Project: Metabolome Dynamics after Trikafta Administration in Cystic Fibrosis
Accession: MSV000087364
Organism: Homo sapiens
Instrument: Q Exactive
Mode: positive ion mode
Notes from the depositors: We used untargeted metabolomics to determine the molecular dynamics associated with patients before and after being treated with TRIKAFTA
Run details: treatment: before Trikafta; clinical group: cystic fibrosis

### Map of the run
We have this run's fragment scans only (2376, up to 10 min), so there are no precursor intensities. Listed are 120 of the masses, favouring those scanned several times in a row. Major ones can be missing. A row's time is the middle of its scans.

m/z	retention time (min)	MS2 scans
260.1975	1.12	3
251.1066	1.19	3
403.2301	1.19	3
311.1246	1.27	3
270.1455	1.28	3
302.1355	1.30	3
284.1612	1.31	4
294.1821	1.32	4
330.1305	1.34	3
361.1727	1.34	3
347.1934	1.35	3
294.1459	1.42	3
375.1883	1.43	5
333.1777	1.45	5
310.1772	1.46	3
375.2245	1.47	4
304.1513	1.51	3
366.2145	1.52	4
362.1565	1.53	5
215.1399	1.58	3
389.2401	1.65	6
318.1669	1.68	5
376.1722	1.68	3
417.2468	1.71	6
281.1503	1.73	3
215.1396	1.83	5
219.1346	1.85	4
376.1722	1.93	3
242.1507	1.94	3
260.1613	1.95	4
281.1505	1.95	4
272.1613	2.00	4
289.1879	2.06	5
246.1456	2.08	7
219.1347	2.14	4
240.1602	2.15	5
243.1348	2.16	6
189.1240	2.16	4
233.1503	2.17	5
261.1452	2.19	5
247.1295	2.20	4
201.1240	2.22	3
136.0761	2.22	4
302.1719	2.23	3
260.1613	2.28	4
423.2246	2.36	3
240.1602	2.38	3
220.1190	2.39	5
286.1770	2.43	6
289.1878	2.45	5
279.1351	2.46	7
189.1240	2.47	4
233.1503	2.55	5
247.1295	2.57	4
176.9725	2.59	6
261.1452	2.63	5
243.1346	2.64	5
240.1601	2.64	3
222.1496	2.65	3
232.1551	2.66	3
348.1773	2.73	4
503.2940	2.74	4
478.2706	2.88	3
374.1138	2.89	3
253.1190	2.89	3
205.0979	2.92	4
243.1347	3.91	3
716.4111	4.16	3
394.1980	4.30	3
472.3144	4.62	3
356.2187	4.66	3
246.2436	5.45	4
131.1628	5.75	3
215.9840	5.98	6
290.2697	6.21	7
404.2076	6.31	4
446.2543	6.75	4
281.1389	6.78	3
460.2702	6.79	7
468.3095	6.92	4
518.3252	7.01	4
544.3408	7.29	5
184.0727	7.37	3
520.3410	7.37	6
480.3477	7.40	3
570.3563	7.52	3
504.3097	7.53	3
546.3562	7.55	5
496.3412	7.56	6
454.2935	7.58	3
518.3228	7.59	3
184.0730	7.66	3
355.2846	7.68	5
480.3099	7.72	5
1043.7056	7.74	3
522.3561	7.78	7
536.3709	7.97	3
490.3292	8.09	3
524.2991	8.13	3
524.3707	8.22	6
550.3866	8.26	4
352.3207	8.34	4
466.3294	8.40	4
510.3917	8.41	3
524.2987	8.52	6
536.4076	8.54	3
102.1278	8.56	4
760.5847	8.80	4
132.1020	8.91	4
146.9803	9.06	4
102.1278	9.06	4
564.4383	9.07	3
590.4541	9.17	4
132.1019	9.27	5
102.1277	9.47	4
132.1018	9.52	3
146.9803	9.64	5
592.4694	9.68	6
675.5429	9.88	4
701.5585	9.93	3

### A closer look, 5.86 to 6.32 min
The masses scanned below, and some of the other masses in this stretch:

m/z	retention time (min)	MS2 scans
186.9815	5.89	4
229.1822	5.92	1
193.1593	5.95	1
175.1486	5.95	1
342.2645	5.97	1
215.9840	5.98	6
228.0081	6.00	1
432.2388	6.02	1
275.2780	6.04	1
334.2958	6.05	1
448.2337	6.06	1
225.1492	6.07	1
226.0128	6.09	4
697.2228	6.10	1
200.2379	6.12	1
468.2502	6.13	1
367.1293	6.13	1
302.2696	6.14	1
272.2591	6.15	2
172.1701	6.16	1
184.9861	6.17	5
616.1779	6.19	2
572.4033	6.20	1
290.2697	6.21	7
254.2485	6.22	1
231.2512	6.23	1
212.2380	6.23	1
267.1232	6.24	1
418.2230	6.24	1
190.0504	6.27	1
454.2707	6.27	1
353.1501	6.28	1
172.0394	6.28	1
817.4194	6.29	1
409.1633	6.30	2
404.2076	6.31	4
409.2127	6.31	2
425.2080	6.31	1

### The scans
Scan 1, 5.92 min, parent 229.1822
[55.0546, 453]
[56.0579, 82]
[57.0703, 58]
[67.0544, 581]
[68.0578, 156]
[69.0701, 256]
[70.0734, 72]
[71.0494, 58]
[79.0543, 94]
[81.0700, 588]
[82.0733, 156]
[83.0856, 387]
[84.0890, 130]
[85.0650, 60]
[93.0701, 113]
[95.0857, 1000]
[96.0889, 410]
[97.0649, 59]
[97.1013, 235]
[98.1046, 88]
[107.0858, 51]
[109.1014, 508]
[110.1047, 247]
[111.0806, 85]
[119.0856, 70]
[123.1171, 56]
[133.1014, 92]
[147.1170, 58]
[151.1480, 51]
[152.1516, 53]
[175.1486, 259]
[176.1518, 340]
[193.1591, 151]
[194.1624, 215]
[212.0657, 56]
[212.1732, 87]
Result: Small ions: 57.0703 C4H9+, 55.0546 C4H7+.

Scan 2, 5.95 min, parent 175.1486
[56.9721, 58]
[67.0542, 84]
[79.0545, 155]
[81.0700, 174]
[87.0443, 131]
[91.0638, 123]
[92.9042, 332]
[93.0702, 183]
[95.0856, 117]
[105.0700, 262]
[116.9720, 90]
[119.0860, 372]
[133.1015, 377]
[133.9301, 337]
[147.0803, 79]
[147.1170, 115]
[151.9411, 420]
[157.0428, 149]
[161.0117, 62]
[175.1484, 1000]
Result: Neutral losses: C2H4 to 147.1170, C3H6 to 133.1015, C4H8 to 119.0860. The ion is C13H19+.

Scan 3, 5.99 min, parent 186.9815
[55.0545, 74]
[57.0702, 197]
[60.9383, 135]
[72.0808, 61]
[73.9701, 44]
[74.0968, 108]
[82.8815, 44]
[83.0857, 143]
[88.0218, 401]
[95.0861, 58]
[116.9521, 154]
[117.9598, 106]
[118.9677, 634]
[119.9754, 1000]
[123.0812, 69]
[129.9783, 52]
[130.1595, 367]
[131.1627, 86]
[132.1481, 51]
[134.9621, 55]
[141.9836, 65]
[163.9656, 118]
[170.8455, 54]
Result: Likely inorganic or metal-containing ion.

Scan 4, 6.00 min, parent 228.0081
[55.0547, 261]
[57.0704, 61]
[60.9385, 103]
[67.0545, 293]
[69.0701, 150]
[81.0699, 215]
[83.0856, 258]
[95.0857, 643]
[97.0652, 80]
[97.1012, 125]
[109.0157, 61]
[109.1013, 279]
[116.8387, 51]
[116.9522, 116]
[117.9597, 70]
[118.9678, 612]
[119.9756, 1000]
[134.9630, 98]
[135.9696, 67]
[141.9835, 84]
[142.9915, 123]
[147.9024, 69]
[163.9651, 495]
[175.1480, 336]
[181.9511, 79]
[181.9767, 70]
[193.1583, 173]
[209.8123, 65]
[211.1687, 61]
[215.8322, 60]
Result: Likely inorganic or metal-containing ion. A better scan would help confirm this.

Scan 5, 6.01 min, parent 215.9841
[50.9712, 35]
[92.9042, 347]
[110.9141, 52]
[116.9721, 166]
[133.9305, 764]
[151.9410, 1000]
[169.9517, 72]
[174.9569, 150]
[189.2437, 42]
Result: Likely inorganic or metal-containing ion.

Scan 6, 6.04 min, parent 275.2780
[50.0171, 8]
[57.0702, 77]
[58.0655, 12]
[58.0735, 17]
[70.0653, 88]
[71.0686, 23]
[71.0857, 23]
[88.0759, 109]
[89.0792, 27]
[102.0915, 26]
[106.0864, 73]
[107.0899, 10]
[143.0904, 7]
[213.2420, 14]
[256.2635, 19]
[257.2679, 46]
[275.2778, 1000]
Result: Neutral losses: H2O to 257.2679. Small ions: 71.0857 C5H11+, 70.0653 C4H8N+, 58.0655 C3H8N+, 57.0702 C4H9+. Often a marker: 70.0653 (proline immonium); isomers are possible.

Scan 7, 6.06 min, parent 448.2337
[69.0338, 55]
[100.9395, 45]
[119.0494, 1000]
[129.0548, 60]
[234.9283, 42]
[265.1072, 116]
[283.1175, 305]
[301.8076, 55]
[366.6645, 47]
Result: Tentative composition C24H34NO7+.

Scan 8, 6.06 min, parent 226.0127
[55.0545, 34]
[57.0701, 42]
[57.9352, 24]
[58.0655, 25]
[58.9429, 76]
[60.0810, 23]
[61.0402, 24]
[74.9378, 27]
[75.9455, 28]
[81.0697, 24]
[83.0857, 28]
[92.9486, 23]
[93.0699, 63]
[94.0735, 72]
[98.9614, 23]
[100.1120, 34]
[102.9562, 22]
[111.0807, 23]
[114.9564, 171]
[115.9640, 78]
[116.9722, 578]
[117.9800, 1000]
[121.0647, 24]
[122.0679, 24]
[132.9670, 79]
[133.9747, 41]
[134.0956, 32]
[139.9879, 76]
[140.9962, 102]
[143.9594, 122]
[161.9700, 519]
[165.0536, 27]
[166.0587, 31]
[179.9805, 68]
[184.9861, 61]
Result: Likely inorganic or metal-containing ion.

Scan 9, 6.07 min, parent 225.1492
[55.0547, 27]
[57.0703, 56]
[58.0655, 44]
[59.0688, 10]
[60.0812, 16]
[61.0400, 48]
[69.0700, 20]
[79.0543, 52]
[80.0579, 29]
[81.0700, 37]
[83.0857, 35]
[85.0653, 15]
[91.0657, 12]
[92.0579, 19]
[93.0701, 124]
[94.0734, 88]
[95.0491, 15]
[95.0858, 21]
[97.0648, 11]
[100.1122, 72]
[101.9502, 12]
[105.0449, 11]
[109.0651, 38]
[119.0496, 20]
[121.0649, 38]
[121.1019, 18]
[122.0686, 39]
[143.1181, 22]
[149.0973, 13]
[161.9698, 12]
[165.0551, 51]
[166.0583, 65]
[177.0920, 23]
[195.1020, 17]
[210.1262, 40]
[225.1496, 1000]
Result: Likely formula C13H20O3 ([M+H]+, ion C13H21O3+).

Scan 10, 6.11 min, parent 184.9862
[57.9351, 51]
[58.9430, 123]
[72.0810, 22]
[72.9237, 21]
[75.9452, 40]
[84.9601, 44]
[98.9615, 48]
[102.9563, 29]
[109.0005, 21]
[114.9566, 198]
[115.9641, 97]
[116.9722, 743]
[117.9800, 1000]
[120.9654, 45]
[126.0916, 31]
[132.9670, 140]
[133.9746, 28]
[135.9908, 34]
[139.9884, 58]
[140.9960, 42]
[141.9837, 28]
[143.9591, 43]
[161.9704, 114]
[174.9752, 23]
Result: Likely inorganic or metal-containing ion.

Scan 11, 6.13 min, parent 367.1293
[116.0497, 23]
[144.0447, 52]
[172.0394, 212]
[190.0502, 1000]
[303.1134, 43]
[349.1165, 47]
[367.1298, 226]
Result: Tentative composition C20H19N2O5+.

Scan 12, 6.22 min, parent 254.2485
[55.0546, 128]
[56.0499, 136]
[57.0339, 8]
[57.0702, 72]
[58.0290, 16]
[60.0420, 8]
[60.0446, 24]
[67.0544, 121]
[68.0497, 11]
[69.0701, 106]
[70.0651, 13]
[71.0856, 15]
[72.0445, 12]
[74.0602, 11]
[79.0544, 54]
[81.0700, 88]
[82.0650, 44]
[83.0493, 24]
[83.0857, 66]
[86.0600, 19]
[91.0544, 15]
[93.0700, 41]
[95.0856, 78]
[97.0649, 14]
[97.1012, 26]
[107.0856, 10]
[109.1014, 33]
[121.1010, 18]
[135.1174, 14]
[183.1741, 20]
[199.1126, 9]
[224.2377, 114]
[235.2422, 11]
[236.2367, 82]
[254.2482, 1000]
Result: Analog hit: SPB 18:1;O2 | [M+H-H2O]+ | delta -28.0313 | -C2H4. 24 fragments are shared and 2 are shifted. That gives C16H32NO+. The formula is firmer than the structure.

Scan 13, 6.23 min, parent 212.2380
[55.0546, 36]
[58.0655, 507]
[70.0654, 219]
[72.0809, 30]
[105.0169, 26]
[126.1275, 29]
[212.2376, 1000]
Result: The ion is C14H30N+.

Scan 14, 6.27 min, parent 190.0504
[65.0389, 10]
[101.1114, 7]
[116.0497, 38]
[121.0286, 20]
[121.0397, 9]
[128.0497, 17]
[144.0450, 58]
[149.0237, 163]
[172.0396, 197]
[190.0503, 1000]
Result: The ion is C10H8NO3+.

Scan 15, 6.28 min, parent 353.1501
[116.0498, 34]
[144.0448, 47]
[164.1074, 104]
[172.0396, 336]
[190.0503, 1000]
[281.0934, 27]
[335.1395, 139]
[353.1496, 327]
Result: Tentative composition C20H21N2O4+. Class: Benzene and substituted derivatives.

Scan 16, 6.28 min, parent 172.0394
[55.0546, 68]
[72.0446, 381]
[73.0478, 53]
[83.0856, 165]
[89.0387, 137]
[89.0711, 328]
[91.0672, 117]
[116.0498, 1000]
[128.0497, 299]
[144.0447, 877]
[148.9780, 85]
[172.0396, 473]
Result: Neutral losses: CO to 144.0447, CO2 to 128.0497. Tentative composition C10H6NO2+.
Possible structures (probability): 0.04 3-Cyanocoumarin, N#Cc1cc2ccccc2oc1=O as [M+H]+; 0.03 3-isocyanochromen-2-one, [C-]#[N+]c1cc2ccccc2oc1=O as [M+H]+; 0.03 O=C(O)c1cc2ccccc2[nH]c1=O as [M+H-H2O]+; 0.90 none of these

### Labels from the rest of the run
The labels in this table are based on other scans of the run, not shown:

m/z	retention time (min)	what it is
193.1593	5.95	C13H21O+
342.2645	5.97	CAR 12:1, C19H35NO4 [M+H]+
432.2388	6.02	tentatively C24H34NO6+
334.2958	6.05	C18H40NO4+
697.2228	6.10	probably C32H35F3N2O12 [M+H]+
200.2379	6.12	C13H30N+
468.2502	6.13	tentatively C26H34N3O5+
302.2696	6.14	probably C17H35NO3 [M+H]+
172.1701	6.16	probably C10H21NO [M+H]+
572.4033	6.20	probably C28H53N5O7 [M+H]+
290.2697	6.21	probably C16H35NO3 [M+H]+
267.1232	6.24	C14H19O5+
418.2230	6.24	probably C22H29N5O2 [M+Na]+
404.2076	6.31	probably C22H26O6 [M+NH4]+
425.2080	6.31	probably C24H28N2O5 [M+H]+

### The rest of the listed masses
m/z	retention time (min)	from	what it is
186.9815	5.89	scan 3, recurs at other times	probably an inorganic or metal-containing ion (perhaps background, or a peak's tail)
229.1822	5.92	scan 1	unknown
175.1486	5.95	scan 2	C13H19+
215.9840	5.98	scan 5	probably an inorganic or metal-containing ion
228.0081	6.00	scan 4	probably an inorganic or metal-containing ion
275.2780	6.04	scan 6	unknown
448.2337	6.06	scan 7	tentatively C24H34NO7+
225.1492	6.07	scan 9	probably C13H20O3 [M+H]+
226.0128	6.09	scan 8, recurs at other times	probably an inorganic or metal-containing ion (perhaps background, or a peak's tail)
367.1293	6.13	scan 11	tentatively C20H19N2O5+
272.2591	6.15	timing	probably [M+H-H2O]+ of the molecule that gives 290.2697 (C16H35NO3)
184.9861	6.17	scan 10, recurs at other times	probably an inorganic or metal-containing ion (perhaps background, or a peak's tail)
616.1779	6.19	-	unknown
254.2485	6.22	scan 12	C16H32NO+
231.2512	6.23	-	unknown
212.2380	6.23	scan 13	C14H30N+
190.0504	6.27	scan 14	C10H8NO3+
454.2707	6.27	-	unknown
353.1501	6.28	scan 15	tentatively C20H21N2O4+
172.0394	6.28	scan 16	tentatively C10H6NO2+
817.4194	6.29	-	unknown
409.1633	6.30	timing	probably [M+Na]+ of the molecule that gives 404.2076 (C22H26O6)
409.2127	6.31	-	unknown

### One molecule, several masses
- At 6.21 min, 2 masses probably come from one molecule, C16H35NO3: 290.2697 [M+H]+ and 272.2591 [M+H-H2O]+.
- At 6.31 min, 2 masses probably come from one molecule, C22H26O6: 404.2076 [M+NH4]+ and 409.1633 [M+Na]+.